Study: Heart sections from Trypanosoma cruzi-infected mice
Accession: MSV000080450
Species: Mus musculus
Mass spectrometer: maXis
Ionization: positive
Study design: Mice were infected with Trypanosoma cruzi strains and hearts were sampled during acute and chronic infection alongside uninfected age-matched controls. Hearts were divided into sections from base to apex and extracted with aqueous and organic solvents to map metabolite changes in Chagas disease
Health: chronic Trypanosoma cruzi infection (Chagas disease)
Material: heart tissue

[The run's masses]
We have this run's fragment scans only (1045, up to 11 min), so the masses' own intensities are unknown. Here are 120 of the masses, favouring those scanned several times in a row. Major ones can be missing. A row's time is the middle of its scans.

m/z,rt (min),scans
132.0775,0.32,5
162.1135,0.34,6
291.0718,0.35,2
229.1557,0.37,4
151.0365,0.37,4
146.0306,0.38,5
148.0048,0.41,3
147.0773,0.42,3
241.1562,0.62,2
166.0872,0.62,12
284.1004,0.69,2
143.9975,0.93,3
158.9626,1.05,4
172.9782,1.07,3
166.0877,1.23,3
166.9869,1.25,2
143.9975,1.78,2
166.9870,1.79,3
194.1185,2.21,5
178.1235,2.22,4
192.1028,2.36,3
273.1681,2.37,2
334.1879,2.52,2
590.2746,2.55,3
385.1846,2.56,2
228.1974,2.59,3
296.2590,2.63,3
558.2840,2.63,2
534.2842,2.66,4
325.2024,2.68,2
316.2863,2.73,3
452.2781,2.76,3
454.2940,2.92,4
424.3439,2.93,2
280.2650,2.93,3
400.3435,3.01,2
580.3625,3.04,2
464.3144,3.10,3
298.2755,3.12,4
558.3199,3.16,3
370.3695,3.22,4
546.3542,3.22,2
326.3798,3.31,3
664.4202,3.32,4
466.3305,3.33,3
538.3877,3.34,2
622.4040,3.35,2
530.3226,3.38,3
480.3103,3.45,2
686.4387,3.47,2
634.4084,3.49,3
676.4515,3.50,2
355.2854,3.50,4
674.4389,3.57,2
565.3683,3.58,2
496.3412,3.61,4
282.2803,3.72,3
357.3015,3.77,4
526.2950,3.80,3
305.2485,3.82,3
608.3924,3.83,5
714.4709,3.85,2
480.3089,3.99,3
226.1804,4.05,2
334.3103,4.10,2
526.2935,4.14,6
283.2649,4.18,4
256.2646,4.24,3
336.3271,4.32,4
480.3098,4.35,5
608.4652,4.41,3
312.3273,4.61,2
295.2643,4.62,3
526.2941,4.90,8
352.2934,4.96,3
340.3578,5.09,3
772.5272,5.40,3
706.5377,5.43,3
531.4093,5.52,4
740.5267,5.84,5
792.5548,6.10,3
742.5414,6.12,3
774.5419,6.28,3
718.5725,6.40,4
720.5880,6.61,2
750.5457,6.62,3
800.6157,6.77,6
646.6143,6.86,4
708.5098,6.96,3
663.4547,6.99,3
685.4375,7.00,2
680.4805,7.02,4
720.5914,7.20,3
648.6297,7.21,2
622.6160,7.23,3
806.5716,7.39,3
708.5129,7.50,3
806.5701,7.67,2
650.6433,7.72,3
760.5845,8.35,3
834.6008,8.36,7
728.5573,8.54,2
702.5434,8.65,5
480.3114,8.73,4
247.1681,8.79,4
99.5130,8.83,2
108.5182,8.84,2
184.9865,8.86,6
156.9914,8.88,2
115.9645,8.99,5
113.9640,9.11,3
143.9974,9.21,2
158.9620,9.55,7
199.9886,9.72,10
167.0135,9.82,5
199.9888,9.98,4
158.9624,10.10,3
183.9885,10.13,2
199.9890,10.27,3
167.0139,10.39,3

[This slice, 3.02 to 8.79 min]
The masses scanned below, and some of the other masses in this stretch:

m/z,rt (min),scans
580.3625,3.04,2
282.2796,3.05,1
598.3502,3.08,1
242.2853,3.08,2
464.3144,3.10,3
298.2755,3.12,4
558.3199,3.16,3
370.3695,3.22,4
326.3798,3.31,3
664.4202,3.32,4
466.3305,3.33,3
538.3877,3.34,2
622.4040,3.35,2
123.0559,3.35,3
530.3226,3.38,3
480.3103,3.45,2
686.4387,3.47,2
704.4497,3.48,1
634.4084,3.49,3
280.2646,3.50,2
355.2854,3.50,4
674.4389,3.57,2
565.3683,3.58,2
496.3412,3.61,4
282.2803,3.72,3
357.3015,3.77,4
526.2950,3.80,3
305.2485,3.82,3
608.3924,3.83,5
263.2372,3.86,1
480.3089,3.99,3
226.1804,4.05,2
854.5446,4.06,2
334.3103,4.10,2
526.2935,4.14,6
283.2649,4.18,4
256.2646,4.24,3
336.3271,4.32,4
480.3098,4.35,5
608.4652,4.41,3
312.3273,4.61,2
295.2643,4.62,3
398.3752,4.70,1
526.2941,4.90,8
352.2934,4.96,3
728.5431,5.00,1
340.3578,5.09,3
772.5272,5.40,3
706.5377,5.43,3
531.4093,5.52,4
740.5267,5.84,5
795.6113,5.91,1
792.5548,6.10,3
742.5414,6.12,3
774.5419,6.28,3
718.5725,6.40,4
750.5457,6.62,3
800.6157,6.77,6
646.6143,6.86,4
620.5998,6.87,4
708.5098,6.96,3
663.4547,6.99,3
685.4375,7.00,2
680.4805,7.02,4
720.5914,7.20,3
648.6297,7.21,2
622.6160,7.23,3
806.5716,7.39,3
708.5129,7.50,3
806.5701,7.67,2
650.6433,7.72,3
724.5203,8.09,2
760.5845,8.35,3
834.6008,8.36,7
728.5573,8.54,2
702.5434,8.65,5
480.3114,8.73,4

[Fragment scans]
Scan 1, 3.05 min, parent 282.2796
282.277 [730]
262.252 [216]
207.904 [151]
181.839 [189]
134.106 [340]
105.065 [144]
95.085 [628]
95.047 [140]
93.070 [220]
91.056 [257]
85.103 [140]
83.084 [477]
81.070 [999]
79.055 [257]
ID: Composition C18H36NO+; not identified further.

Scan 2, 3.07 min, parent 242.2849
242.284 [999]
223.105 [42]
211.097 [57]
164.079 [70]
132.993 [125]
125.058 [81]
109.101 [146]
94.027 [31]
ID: Ion formula probably C16H36N+.

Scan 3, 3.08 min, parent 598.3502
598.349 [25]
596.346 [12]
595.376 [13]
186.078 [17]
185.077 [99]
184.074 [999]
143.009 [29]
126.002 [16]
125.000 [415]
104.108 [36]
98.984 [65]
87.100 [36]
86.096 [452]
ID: Ion formula probably C31H53NO8P+. Confidence 0.75. Class: Glycerophospholipids.
Assigned peaks: 98.984 H4O4P+ | 86.096 C5H12N+

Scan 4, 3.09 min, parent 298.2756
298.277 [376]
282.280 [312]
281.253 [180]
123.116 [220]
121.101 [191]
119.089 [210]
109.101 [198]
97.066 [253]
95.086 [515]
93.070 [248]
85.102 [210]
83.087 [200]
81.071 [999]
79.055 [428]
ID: C18H36NO2+; most likely C18H35NO2 as [M+H]+. No structure assigned. Confidence 0.72.
Assigned peaks: 298.277 precursor | 123.116 C9H15+ loss of C9H21NO2 | 121.101 C9H13+ | 109.101 C8H13+ loss of C10H23NO2 | 97.066 C6H9O+ | 95.086 C7H11+ | 93.070 C7H9+ | 85.102 C6H13+ | 83.087 C6H11+ | 81.071 C6H9+ | 79.055 C6H7+

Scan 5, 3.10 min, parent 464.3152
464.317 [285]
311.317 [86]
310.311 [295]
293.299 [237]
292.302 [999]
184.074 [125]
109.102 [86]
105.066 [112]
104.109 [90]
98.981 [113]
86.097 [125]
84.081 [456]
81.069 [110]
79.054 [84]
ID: Tentatively the lipid LPE O-18:2 (C23H46NO6P, [M+H]+). Confidence 0.58.
Assigned peaks: 464.317 precursor | 310.311 C20H40NO+ loss of C3H7O5P | 292.302 C20H38N+ loss of C3H9O6P | 109.102 C8H13+ | 86.097 C5H12N+ | 84.081 C5H10N+ | 81.069 C6H9+ | 79.054 C6H7+

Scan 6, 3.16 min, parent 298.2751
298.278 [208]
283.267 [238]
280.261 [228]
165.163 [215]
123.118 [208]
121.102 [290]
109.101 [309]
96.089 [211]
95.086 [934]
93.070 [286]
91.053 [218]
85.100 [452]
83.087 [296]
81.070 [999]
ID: C18H36NO2+; most likely C18H35NO2 as [M+H]+. No structure assigned. Confidence 0.82.
Possible structures for C18H35NO2 [M+H]+ (probability): 18% N-(2-oxoethyl)hexadecanamide, CCCCCCCCCCCCCCCC(=O)NCC=O | 3% 3-oxooctadecanamide, CCCCCCCCCCCCCCCC(=O)CC(N)=O | 79% other
Assigned peaks: 280.261 C18H34NO+ loss of H2O | 165.163 C12H21+ loss of C6H15NO2 | 123.118 C9H15+ loss of C9H21NO2 | 121.102 C9H13+ | 109.101 C8H13+ loss of C10H23NO2 | 95.086 C7H11+ | 93.070 C7H9+ | 91.053 C7H7+ | 85.100 C6H13+ | 83.087 C6H11+ | 81.070 C6H9+

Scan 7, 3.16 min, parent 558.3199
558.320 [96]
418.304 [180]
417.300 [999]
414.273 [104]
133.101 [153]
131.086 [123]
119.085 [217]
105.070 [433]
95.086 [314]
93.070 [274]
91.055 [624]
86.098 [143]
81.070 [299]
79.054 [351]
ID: Ion formula probably C28H49NO8P+.
Assigned peaks: 558.320 precursor | 417.300 C26H41O4+ loss of C2H8NO4P | 133.101 C10H13+ | 131.086 C10H11+ | 119.085 C9H11+ | 105.070 C8H9+ | 95.086 C7H11+ | 93.070 C7H9+ | 91.055 C7H7+ | 86.098 C5H12N+ | 81.070 C6H9+ | 79.054 C6H7+

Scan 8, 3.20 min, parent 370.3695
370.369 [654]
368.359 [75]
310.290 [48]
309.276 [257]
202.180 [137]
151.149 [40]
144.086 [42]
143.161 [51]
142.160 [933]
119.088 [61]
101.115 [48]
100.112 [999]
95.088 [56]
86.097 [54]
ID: Ranked ion formulas (unconfirmed): C23H48NO2+, score 0.67. If right, neutral C23H47NO2, [M+H]+. Assuming C23H48NO2+: peaks explained: 202.180 C11H24NO2+, 151.149 C11H19+, 142.160 C9H20N+, 100.112 C6H14N+, 86.097 C5H12N+. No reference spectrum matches.

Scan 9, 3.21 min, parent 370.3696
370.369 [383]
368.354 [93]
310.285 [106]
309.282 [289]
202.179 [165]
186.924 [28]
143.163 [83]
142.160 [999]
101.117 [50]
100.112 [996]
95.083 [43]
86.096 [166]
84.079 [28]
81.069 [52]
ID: Ranked ion formulas (unconfirmed): C23H48NO2+, score 0.67. If right, neutral C23H47NO2, [M+H]+. Assuming C23H48NO2+: fragment formulas: 202.179 C11H24NO2+, 142.160 C9H20N+, 100.112 C6H14N+, 86.096 C5H12N+, 81.069 C6H9+. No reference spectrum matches.

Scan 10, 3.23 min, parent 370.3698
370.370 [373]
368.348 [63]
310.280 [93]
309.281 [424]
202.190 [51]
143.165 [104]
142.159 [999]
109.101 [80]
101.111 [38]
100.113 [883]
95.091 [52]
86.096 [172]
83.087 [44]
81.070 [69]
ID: Ranked ion formulas (unconfirmed): C23H48NO2+, score 0.58. If right, neutral C23H47NO2, [M+H]+. Assuming C23H48NO2+: peaks explained: 142.159 C9H20N+, 109.101 C8H13+, 100.113 C6H14N+, 86.096 C5H12N+, 83.087 C6H11+, 81.070 C6H9+. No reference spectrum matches.

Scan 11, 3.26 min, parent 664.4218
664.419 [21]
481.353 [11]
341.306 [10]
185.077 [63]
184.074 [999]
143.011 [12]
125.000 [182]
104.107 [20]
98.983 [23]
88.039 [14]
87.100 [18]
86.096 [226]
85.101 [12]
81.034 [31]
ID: Ion formula probably C33H63NO10P+.
Assigned peaks: 664.419 precursor | 86.096 C5H12N+

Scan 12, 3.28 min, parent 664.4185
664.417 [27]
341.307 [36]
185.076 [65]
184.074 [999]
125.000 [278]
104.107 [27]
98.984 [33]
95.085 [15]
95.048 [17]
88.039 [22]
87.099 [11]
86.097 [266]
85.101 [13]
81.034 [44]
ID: Ion formula probably C33H63NO10P+.
Assigned peaks: 664.417 precursor | 86.097 C5H12N+ | 81.034 C5H5O+

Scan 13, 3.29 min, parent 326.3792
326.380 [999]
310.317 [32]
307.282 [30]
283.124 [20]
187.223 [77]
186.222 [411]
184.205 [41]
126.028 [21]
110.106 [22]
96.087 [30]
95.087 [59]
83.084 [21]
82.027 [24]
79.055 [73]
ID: Ion formula probably C22H48N+. Confidence 0.72. Class: Organonitrogen compounds.
Assigned peaks: 326.380 precursor | 186.222 C12H28N+ loss of C10H20 | 184.205 C12H26N+ loss of C10H22

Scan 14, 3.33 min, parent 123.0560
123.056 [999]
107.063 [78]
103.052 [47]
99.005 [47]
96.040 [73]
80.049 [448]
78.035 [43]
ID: C6H7N2O+; most likely C6H6N2O as [M+H]+. No structure assigned. This scan alone may not settle the call. Confidence 0.90.
Possible structures for C6H6N2O [M+H]+ (probability): 43% Nicotinamide, NC(=O)c1cccnc1 | 12% Isonicotinamide, NC(=O)c1ccncc1 | 45% other
Assigned peaks: 123.056 precursor | 80.049 C5H6N+ loss of HNCO | 78.035 C5H4N+ loss of CH3NO

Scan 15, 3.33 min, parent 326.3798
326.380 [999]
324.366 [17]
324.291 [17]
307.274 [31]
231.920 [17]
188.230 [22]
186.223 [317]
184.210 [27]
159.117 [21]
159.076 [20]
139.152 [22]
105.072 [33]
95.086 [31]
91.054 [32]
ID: [M]+ of C22H48N; a weak lead is Didecyl-dimethylammonium, CCCCCCCCCC[N+](C)(C)CCCCCCCCCC or something close to it. Confidence 0.56.
Assigned peaks: 326.380 precursor | 186.223 C12H28N+ loss of C10H20

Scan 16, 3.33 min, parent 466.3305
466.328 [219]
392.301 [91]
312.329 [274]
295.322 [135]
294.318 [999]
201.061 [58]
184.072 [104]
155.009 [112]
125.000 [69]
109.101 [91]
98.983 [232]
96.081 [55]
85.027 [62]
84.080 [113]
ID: Likely the lipid LPE O-18:1 (C23H48NO6P, [M+H]+). Confidence 0.83.
Assigned peaks: 466.328 precursor | 312.329 C20H42NO+ loss of C3H7O5P | 294.318 C20H40N+ loss of C3H9O6P | 155.009 C3H8O5P+ | 109.101 C8H13+ | 98.983 H4O4P+ | 96.081 C6H10N+ | 85.027 C4H5O2+ | 84.080 C5H10N+

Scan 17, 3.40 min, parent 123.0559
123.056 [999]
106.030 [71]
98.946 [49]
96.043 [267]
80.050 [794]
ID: [M+H]+ of C6H6N2O, probably Nicotinamide, NC(=O)c1cccnc1. Confidence 0.87. Class: Pyridines and derivatives.
Possible structures for C6H6N2O [M+H]+ (probability): 87% Nicotinamide, NC(=O)c1cccnc1 | 13% other
Assigned peaks: 123.056 precursor | 106.030 C6H4NO+ loss of NH3 | 96.043 C5H6NO+ loss of HCN | 80.050 C5H6N+ loss of HNCO

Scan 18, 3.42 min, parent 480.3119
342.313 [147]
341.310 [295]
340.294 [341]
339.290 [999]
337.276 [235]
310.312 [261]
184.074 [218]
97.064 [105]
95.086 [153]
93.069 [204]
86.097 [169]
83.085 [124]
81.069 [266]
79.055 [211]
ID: Composition C23H47NO7P+; not identified further. Confidence 0.94. Class: Glycerophospholipids. This scan alone may not settle the call.
Assigned peaks: 339.290 C21H39O3+ loss of C2H8NO4P | 337.276 C21H37O3+ | 310.312 C20H40NO+ loss of C3H7O6P | 97.064 C6H9O+ | 95.086 C7H11+ | 93.069 C7H9+ | 86.097 C5H12N+ | 83.085 C6H11+ | 81.069 C6H9+ | 79.055 C6H7+

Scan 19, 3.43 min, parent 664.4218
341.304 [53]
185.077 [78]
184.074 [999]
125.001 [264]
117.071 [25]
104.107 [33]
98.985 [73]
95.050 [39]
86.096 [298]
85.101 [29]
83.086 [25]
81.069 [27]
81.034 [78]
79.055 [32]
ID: Ion formula probably C33H63NO10P+.
Assigned peaks: 341.304 C21H41O3+ | 98.985 H4O4P+ | 86.096 C5H12N+ | 81.034 C5H5O+

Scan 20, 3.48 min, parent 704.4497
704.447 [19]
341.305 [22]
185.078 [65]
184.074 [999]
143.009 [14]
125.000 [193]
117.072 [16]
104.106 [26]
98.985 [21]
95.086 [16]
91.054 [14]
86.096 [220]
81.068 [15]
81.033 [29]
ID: Tentatively the lipid PC 28:3;O2 (C36H66NO10P, [M+H]+). Confidence 0.65.
Assigned peaks: 704.447 precursor | 86.096 C5H12N+

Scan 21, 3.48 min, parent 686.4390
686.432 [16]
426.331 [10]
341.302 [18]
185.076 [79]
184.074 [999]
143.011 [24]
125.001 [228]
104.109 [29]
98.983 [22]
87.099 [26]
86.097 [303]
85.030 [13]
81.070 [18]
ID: Elutes with scan 20, and together they fit one molecule, C36H66NO10P, as [M+H]+ there and [M+H-H2O]+ here. That would make the ion C36H65NO9P+.
Assigned peaks: 686.432 precursor | 86.097 C5H12N+

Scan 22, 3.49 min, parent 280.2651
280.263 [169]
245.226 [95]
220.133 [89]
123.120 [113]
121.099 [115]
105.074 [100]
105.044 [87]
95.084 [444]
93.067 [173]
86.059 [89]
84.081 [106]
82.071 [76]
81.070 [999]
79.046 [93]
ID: Composition C18H34NO+; not identified further. Confidence 0.99.
Assigned peaks: 280.263 precursor | 245.226 C18H29+ loss of H2O + NH3 | 95.084 C7H11+ loss of C11H23NO | 86.059 C4H8NO+ loss of C14H26 | 84.081 C5H10N+ loss of C13H24O | 81.070 C6H9+ loss of C12H25NO

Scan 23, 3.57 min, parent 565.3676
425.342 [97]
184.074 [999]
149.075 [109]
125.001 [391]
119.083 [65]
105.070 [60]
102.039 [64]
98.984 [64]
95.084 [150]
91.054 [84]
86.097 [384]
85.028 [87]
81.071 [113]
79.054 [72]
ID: Low-mass fragments fit 86.097 C5H12N+, 81.071 C6H9+. Ranked ion formulas (unconfirmed): C31H53N2O5S+, score 0.09. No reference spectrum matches.

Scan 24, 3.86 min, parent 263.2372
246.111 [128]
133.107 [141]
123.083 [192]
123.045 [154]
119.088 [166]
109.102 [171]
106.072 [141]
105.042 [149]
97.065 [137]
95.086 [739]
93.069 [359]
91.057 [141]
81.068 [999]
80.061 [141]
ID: C18H31O+; most likely C18H30O as [M+H]+. No structure assigned. Confidence 0.82.
Assigned peaks: 109.102 C8H13+ loss of C10H18O | 97.065 C6H9O+ loss of C12H22 | 95.086 C7H11+ loss of C11H20O | 93.069 C7H9+ loss of C11H22O | 81.068 C6H9+ loss of C12H22O

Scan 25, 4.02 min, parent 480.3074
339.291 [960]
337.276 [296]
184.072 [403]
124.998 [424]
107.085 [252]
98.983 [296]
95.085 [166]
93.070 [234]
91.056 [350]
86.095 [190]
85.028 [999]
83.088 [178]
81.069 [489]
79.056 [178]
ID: Composition C23H47NO7P+; not identified further. Confidence 0.97. Class: Glycerophospholipids. This scan alone may not settle the call.
Assigned peaks: 339.291 C21H39O3+ loss of C2H8NO4P | 337.276 C21H37O3+ | 107.085 C8H11+ | 98.983 H4O4P+ | 95.085 C7H11+ | 93.070 C7H9+ | 86.095 C5H12N+ | 85.028 C4H5O2+ | 81.069 C6H9+ | 79.056 C6H7+

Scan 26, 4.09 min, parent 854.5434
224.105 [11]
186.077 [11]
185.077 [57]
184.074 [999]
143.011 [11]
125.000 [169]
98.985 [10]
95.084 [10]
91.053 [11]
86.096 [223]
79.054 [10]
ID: Tentatively the lipid PC 38:6;O3 (C46H80NO11P, [M+H]+). Confidence 0.64.
Assigned peaks: 86.096 C5H12N+

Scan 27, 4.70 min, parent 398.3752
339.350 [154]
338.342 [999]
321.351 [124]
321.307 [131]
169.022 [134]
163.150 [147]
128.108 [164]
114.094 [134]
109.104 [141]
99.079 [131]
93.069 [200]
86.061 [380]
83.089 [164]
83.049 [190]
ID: Low-mass fragments fit 163.150 C12H19+, 128.108 C7H14NO+, 86.061 C4H8NO+. Ranked ion formulas (unconfirmed): C23H48N3O2+, score 0.12. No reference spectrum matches.

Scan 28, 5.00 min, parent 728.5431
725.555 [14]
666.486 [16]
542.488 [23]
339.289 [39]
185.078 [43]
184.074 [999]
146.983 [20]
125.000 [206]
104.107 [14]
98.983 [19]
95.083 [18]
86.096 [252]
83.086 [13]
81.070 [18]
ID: Low-mass fragments fit 86.096 C5H12N+. Ranked ion formulas (unconfirmed): C42H75NNaO7+, score 0.09. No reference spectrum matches.

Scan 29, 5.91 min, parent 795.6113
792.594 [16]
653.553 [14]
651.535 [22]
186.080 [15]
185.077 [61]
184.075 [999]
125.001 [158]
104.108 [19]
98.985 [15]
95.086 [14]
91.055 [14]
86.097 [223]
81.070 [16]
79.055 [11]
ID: Likely the lipid PC O-38:5 (C46H84NO7P, [M+H]+). What was isolated is the M+1 isotope of that ion. Confidence 0.79.

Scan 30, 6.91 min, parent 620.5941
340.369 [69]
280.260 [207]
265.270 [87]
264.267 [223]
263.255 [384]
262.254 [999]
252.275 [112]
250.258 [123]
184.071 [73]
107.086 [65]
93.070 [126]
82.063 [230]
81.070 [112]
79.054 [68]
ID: C40H78NO3+; most likely C40H77NO3 as [M+H]+. No structure assigned. Confidence 0.74.
Assigned peaks: 264.267 C18H34N+ | 262.254 C18H32N+ | 107.086 C8H11+ | 93.070 C7H9+ | 81.070 C6H9+ | 79.054 C6H7+

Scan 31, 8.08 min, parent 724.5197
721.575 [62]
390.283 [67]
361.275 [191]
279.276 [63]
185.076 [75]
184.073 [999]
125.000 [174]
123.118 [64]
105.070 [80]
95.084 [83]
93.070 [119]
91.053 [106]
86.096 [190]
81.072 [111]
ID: Ion formula probably C41H75NO7P+.
Assigned peaks: 361.275 C23H37O3+ | 123.118 C9H15+ | 105.070 C8H9+ | 95.084 C7H11+ | 93.070 C7H9+ | 91.053 C7H7+ | 86.096 C5H12N+ | 81.072 C6H9+

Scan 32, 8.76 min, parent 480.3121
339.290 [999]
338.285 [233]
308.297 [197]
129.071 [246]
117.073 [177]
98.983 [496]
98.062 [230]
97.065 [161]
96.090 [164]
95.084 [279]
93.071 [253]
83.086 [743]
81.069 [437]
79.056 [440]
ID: Ion formula probably C23H47NO7P+. Confidence 0.56. Class: Glycerophospholipids.
Assigned peaks: 339.290 C21H39O3+ loss of C2H8NO4P | 338.285 C17H41NO3P+ loss of C6H6O4 | 308.297 C20H38NO+ loss of C3H9O6P | 129.071 C10H9+ | 98.983 H4O4P+ | 97.065 C6H9O+ | 95.084 C7H11+ | 93.071 C7H9+ | 83.086 C6H11+ | 81.069 C6H9+

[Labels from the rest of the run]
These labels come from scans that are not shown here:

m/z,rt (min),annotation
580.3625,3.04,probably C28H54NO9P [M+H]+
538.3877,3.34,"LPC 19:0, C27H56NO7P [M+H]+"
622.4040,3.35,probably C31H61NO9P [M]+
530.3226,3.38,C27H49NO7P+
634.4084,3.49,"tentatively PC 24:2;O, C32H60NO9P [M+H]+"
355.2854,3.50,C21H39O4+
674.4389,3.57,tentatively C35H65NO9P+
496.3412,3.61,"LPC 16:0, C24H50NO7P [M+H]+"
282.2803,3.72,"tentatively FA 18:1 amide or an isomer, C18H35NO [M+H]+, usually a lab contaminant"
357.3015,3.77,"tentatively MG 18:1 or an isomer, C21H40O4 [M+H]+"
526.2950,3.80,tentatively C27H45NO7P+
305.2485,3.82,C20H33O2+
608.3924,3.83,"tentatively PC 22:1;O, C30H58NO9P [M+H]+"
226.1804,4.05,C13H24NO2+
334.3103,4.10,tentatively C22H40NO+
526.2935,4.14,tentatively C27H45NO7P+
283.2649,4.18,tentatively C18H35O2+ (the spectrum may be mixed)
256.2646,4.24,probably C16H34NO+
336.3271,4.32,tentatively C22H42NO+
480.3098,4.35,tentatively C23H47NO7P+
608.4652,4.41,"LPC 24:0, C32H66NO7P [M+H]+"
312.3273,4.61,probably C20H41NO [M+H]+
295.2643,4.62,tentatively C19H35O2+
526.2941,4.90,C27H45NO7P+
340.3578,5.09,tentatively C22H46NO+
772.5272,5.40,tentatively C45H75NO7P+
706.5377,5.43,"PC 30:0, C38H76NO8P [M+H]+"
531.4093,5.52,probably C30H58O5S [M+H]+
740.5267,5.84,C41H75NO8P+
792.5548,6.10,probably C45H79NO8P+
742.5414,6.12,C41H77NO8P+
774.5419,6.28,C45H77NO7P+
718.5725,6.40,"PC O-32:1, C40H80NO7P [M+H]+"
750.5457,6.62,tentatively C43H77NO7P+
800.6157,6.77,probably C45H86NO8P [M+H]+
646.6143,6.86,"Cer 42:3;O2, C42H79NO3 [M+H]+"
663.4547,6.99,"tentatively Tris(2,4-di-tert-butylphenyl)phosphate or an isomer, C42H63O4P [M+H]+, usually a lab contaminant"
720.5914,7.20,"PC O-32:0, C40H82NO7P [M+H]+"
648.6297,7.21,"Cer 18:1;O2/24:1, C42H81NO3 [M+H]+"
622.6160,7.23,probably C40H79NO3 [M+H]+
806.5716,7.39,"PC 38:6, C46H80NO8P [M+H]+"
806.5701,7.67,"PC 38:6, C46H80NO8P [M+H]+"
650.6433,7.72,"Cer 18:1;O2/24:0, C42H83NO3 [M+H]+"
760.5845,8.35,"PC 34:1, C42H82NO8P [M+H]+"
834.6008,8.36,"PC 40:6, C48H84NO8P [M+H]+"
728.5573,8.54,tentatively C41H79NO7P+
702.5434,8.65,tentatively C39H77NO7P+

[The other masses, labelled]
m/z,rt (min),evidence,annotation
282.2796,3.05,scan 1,probably C18H36NO+
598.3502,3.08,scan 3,tentatively C31H53NO8P+
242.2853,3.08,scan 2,tentatively C16H36N+
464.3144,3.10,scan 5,"tentatively LPE O-18:2, C23H46NO6P [M+H]+"
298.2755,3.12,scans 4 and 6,probably C18H35NO2 [M+H]+
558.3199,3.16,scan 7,tentatively C28H49NO8P+
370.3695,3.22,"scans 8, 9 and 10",unlabelled
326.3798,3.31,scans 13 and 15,"tentatively Didecyl-dimethylammonium or an isomer, C22H48N [M]+, usually a lab contaminant"
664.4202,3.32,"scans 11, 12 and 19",tentatively C33H63NO10P+
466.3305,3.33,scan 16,"likely LPE O-18:1, C23H48NO6P [M+H]+"
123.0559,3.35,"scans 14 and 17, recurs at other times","likely Nicotinamide, C6H6N2O [M+H]+ (perhaps background, or a peak's tail)"
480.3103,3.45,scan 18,probably C23H47NO7P+
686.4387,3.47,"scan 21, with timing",probably [M+H-H2O]+ of the molecule that gives 704.4497 (tentatively PC 28:3;O2)
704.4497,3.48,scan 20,"tentatively PC 28:3;O2, C36H66NO10P [M+H]+"
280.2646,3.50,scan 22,C18H34NO+
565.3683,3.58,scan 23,unlabelled
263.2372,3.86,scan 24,probably C18H30O [M+H]+
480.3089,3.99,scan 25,probably C23H47NO7P+
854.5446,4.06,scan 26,"tentatively PC 38:6;O3, C46H80NO11P [M+H]+"
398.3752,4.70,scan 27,unlabelled
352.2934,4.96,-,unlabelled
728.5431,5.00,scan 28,unlabelled
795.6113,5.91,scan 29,perhaps an isotope peak of C46H85NO7P+
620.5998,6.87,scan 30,probably C40H77NO3 [M+H]+
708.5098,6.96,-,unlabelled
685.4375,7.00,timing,"probably [M+Na]+ of the molecule that gives 663.4547 (tentatively Tris(2,4-di-tert-butylphenyl)phosphate or an isomer), usually a lab contaminant"
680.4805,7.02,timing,"probably [M+NH4]+ of the molecule that gives 663.4547 (tentatively Tris(2,4-di-tert-butylphenyl)phosphate or an isomer), usually a lab contaminant"
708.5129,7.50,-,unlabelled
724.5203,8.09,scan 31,tentatively C41H75NO7P+
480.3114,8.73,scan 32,tentatively C23H47NO7P+

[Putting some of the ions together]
- At 3.48 min, 2 masses probably come from one molecule, tentatively PC 28:3;O2 (C36H66NO10P): 704.4497 [M+H]+ and 686.4387 [M+H-H2O]+.
- At 6.99 min, 3 masses probably come from one molecule, tentatively Tris(2,4-di-tert-butylphenyl)phosphate or an isomer (C42H63O4P), usually a lab contaminant: 663.4547 [M+H]+, 685.4375 [M+Na]+ and 680.4805 [M+NH4]+.